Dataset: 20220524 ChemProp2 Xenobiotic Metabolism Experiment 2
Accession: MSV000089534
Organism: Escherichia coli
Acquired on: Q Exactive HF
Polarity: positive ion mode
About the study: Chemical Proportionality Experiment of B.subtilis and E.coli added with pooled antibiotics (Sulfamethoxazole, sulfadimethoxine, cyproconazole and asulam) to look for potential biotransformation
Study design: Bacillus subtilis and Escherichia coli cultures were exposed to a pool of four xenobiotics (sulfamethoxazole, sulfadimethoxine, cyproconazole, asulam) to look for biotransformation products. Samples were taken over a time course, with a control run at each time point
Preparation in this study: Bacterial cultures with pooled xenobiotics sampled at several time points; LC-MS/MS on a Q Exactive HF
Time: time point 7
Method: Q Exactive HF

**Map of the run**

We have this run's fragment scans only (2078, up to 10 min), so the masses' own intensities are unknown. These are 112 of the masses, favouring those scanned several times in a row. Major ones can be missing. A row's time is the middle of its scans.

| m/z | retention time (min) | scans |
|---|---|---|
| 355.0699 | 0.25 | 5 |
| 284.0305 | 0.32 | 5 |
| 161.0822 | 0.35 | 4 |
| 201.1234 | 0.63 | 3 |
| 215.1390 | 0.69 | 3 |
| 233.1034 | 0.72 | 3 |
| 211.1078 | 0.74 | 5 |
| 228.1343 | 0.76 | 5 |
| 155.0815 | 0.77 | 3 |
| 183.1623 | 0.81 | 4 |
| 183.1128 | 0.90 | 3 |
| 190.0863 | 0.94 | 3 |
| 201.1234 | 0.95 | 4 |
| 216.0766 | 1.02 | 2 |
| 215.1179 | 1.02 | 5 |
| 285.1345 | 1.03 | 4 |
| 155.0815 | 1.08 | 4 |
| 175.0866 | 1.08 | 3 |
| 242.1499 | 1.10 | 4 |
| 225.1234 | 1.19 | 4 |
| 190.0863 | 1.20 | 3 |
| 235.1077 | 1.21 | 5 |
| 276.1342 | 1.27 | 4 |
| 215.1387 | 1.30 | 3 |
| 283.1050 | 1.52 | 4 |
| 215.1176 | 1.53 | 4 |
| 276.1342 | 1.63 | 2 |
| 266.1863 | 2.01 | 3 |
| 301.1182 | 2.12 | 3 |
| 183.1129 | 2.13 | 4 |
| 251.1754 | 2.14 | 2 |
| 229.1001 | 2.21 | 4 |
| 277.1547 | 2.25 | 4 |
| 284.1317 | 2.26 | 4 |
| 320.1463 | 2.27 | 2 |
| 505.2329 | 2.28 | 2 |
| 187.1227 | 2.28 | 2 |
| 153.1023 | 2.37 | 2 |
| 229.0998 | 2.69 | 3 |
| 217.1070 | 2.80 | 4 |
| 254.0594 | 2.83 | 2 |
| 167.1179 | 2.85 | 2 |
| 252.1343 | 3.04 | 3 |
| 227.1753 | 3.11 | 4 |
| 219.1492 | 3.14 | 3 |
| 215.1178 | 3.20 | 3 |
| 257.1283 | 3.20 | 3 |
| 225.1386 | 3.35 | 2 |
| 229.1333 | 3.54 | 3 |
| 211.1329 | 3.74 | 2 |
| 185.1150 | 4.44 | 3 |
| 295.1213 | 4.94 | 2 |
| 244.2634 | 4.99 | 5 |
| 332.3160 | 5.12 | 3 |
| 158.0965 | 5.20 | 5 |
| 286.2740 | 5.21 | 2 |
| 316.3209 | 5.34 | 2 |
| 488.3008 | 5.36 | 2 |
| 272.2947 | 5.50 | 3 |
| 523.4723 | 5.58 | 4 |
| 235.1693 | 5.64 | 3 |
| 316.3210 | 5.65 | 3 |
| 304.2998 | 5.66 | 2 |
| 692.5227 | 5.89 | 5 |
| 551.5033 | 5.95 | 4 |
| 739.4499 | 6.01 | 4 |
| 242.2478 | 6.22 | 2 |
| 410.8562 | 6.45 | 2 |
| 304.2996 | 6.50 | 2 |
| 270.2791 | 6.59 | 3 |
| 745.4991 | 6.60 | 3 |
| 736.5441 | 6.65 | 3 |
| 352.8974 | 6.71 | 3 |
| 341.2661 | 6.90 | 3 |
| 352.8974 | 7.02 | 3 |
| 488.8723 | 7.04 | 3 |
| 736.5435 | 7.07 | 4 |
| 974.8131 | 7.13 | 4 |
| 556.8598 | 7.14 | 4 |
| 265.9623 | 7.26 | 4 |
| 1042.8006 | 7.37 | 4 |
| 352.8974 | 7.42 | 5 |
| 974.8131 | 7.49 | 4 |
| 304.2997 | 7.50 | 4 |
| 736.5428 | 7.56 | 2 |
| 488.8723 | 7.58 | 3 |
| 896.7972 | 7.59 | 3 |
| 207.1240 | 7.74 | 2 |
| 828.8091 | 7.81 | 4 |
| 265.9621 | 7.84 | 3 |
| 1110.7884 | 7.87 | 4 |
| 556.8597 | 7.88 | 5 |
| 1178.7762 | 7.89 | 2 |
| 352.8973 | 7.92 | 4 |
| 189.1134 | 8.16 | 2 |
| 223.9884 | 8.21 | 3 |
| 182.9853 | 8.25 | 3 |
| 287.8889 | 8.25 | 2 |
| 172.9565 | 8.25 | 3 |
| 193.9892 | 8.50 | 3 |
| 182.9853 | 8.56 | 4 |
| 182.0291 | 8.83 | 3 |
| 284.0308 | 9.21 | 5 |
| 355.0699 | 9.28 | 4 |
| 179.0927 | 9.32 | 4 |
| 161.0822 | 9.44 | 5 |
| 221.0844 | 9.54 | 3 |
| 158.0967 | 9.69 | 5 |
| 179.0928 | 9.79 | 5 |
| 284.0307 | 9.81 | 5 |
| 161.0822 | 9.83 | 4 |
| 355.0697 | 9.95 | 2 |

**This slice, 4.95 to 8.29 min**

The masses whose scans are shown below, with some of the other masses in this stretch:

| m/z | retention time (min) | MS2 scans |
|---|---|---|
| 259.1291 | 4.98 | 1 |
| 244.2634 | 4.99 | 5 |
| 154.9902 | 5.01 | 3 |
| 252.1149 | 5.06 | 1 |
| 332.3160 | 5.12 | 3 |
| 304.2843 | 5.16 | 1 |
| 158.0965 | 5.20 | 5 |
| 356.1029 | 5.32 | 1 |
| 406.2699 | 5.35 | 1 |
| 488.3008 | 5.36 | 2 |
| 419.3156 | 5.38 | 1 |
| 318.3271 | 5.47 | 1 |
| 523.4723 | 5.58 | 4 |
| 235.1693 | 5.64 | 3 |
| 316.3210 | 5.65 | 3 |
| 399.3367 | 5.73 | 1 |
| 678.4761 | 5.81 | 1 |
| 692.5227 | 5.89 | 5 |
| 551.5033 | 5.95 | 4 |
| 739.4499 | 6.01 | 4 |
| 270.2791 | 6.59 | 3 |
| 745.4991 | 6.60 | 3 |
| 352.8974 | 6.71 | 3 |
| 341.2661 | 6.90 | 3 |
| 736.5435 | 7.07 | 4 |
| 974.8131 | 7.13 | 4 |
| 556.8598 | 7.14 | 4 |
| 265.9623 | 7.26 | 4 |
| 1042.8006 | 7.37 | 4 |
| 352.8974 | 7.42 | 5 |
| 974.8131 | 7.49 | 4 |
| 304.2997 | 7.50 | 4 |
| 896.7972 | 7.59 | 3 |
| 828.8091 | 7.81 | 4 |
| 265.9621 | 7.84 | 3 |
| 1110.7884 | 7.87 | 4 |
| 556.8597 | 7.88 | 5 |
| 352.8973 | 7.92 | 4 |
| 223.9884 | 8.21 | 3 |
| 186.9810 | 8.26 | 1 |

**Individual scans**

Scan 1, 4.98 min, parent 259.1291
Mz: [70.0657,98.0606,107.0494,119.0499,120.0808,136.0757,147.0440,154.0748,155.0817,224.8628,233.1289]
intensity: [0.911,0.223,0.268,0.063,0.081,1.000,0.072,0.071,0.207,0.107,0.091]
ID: Likely formula C11H18N2O5 ([M+H]+, ion C11H19N2O5+). Estimated probability 0.85.
Peaks:
70.0657 = C4H8N+ (loss of C7H11NO5)
98.0606 = C5H8NO+ (loss of C6H11NO4)
107.0494 = C7H7O+ (loss of C4H12N2O4)
119.0499 = C8H7O+
120.0808 = C8H10N+ (loss of C3H9NO5)
136.0757 = C8H10NO+ (loss of C3H9NO4)
147.0440 = C9H7O2+
155.0817 = C7H11N2O2+ (loss of C4H8O3)

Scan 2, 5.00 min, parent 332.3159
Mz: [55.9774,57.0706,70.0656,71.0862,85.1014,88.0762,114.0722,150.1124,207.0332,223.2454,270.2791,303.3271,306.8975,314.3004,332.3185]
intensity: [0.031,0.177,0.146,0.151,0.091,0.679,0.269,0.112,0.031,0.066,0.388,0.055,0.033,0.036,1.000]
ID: Low-mass fragments fit 150.1124 C6H16NO3+, 88.0762 C4H10NO+, 85.1014 C6H13+, 70.0656 C4H8N+. Commonly read as 70.0656 (proline immonium), though other structures fit. Formula: undetermined. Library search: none.

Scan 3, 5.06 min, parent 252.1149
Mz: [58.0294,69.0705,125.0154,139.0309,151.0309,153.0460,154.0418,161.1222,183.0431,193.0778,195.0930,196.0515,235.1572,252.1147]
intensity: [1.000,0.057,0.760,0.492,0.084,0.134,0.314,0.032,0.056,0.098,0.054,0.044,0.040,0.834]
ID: Likely formula C14H18ClNO ([M+H]+, ion C14H19ClNO+). Estimated probability 0.86.
Peaks:
58.0294 = C2H4NO+ (loss of C12H15Cl)
69.0705 = C5H9+ (loss of C9H10ClNO)
125.0154 = C7H6Cl+ (loss of C7H13NO)
139.0309 = C8H8Cl+ (loss of C6H11NO)
151.0309 = C9H8Cl+ (loss of C5H11NO)
153.0460 = C9H10Cl+ (loss of C5H9NO)
154.0418 = C8H9ClN+ (loss of C6H10O)
193.0778 = C12H14Cl+ (loss of C2H5NO)
195.0930 = C12H16Cl+ (loss of C2H3NO)
252.1147 = C14H19ClNO+ precursor

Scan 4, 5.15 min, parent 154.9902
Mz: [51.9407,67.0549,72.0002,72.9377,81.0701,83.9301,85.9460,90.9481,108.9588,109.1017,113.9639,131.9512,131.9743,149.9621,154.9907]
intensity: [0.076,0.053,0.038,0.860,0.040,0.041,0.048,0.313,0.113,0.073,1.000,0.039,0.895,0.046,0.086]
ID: Reads as inorganic or metal-containing ion. Estimated probability 0.80.

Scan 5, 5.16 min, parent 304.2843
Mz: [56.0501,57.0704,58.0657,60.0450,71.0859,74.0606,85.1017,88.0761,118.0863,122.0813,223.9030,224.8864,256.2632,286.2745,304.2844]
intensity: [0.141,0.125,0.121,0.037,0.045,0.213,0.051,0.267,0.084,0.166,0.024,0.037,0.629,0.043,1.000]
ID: Tentatively N,N-bis(2-hydroxyethyl)tridecan-1-amine oxide, CCCCCCCCCCCCC[N+]([O-])(CCO)CCO or a related isomer (C17H37NO3, [M+H]+). Estimated probability 0.56. Class: Organonitrogen compounds.
Peaks:
56.0501 = C3H6N+
57.0704 = C4H9+
58.0657 = C3H8N+
60.0450 = C2H6NO+
71.0859 = C5H11+
74.0606 = C3H8NO+
85.1017 = C6H13+
88.0761 = C4H10NO+
118.0863 = C5H12NO2+ (loss of C12H26O)
122.0813 = C4H12NO3+ (loss of C13H26)
256.2632 = C16H34NO+ (loss of CH4O2)
286.2745 = C17H36NO2+ (loss of H2O)
304.2844 = C17H38NO3+ precursor

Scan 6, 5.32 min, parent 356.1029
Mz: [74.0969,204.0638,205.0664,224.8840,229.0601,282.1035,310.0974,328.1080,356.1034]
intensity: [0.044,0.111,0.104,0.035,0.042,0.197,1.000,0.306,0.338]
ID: [M+H]+ of C21H13N3O3, probably Pityriacitrin B, O=C(O)c1cc2c([nH]c3ccccc32)c(C(=O)c2c[nH]c3ccccc23)n1. Estimated probability 0.72. Class: Harmala alkaloids.
Candidates for C21H13N3O3 [M+H]+, with the chance of each:
0.72 Pityriacitrin B, O=C(O)c1cc2c([nH]c3ccccc32)c(C(=O)c2c[nH]c3ccccc23)n1
0.28 something else
Peaks:
229.0601 = C12H9N2O3+ (loss of C9H5N)
282.1035 = C19H12N3+ (loss of C2H2O3)
310.0974 = C20H12N3O+ (loss of CH2O2)
328.1080 = C20H14N3O2+ (loss of CO)
356.1034 = C21H14N3O3+ precursor

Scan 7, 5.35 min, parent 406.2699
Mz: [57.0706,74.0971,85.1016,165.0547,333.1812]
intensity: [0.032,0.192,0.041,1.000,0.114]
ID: Ion formula probably C22H36N3O4+. Estimated probability 0.64.
Peaks:
74.0971 = C4H12N+
85.1016 = C6H13+
165.0547 = C9H9O3+
333.1812 = C18H25N2O4+ (loss of C4H11N)

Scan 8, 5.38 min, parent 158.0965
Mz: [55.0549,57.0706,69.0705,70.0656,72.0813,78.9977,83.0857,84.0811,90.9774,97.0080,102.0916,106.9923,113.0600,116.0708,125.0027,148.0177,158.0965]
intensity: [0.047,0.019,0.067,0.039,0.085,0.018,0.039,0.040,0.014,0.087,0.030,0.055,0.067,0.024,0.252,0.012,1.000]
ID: Formula: undetermined. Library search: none.

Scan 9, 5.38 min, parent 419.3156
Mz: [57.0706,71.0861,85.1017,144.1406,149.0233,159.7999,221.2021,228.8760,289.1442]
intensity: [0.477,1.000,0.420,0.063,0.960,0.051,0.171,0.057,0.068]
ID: Likely formula C26H42O4 ([M+H]+, ion C26H43O4+). Estimated probability 0.97. Class: Benzene and substituted derivatives.
Peaks:
57.0706 = C4H9+
71.0861 = C5H11+
85.1017 = C6H13+
149.0233 = C8H5O3+

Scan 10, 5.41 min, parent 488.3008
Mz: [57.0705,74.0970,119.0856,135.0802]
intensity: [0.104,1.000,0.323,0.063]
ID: Ion formula probably C28H42NO6+. This scan alone may not settle the call. Estimated probability 0.79.
Peaks:
57.0705 = C4H9+
74.0970 = C4H12N+
119.0856 = C9H11+
135.0802 = C9H11O+

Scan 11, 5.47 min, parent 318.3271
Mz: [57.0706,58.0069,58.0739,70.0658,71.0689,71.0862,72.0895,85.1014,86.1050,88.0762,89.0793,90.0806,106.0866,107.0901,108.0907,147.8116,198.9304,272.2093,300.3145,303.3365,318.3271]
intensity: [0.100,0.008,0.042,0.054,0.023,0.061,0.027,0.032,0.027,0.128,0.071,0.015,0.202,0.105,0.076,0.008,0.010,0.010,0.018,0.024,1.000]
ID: Low-mass fragments fit 106.0866 C4H12NO2+, 88.0762 C4H10NO+, 85.1014 C6H13+. Formula: undetermined. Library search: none.

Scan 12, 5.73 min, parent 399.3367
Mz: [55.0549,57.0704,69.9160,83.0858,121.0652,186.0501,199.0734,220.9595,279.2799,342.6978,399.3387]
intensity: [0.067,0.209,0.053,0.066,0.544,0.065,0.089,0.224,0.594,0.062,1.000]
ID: Ion formula probably C26H43N2O+. Estimated probability 0.51.
Candidates for C26H42N2O [M+H]+, with the chance of each:
0.20 CCCCCC1CCCC23CCCNC2(CCCC)OCC(c2ccccc2)N13
0.80 something else
Peaks:
55.0549 = C4H7+
57.0704 = C4H9+
83.0858 = C6H11+
121.0652 = C8H9O+
279.2799 = C18H35N2+ (loss of C8H8O)
399.3387 = C26H43N2O+ precursor

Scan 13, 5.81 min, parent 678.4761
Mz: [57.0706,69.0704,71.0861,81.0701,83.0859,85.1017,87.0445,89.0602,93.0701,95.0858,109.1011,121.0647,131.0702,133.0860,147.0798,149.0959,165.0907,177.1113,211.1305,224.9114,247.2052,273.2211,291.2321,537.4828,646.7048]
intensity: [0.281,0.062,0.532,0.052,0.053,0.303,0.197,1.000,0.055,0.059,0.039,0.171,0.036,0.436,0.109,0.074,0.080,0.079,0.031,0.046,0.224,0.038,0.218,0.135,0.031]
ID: Likely formula C35H64O11 ([M+NH4]+, ion C35H68NO11+). Estimated probability 0.97.
Candidates for C35H64O11 [M+NH4]+, with the chance of each:
0.29 CCCCCCCCCc1ccc(OCCOCCOCCOCCOCCOCCOCCOCCOCCOCCO)cc1
0.14 CCCCCCC(C)(C)c1ccc(OCCOCCOCCOCCOCCOCCOCCOCCOCCOCCO)cc1
0.06 CC(C)C(C)CC(C)(C)c1ccc(OCCOCCOCCOCCOCCOCCOCCOCCOCCOCCO)cc1
0.03 CC(C)CCCCCCc1ccc(OCCOCCOCCOCCOCCOCCOCCOCCOCCOCCO)cc1
0.48 something else
Peaks:
57.0706 = C4H9+
69.0704 = C5H9+
71.0861 = C5H11+
81.0701 = C6H9+
83.0859 = C6H11+
85.1017 = C6H13+
87.0445 = C4H7O2+
89.0602 = C4H9O2+
93.0701 = C7H9+
95.0858 = C7H11+
121.0647 = C8H9O+
133.0860 = C6H13O3+
147.0798 = C10H11O+
149.0959 = C10H13O+
165.0907 = C10H13O2+
247.2052 = C17H27O+
291.2321 = C19H31O2+

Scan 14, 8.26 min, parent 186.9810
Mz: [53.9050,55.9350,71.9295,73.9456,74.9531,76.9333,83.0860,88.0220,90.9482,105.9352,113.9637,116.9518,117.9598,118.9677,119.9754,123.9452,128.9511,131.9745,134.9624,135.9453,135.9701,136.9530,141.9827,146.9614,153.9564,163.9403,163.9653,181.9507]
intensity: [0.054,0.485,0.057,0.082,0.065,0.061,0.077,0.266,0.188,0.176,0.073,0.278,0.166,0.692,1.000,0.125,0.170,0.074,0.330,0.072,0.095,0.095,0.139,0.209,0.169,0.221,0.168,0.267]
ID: Reads as inorganic or metal-containing ion. Estimated probability 0.80.

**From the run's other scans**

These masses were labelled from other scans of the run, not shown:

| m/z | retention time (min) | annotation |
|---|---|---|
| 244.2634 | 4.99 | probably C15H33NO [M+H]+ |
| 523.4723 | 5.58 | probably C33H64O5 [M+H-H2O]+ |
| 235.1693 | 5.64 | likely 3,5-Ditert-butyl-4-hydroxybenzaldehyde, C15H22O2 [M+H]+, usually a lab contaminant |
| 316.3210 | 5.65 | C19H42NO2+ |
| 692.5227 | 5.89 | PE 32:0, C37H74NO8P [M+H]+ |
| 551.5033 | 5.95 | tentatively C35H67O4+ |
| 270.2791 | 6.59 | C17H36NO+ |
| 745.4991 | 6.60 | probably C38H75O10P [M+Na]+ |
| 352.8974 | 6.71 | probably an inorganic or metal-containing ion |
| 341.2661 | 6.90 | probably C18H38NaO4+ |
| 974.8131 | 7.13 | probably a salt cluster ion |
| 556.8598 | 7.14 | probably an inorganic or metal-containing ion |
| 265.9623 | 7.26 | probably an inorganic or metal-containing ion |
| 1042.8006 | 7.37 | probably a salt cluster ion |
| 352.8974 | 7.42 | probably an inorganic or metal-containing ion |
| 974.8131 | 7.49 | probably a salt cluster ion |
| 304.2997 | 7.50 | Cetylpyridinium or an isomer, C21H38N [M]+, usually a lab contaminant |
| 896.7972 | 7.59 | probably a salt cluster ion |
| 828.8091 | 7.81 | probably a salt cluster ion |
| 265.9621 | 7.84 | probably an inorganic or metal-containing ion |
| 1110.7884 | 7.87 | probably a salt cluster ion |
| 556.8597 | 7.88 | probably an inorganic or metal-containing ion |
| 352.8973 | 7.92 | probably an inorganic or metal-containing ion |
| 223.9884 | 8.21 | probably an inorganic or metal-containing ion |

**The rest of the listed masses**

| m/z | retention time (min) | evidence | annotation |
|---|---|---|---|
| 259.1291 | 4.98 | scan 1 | probably C11H18N2O5 [M+H]+ |
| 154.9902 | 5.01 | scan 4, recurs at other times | probably an inorganic or metal-containing ion (perhaps background, or a peak's tail) |
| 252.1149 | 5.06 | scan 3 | probably C14H18ClNO [M+H]+ |
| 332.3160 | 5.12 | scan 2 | unknown |
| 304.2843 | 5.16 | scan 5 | tentatively N,N-bis(2-hydroxyethyl)tridecan-1-amine oxide or an isomer, C17H37NO3 [M+H]+, usually a lab contaminant |
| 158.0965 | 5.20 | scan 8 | unknown |
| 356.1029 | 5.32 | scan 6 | likely Pityriacitrin B, C21H13N3O3 [M+H]+ |
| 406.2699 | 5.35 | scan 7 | tentatively C22H36N3O4+ |
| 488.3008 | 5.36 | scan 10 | tentatively C28H42NO6+ |
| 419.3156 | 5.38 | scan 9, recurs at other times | probably C26H42O4 [M+H]+ (perhaps background, or a peak's tail) |
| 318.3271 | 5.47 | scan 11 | unknown |
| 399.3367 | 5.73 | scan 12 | tentatively C26H43N2O+ |
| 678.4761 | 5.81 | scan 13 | probably C35H64O11 [M+NH4]+ |
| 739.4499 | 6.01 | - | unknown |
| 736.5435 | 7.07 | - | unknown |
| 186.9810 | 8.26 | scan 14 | probably an inorganic or metal-containing ion |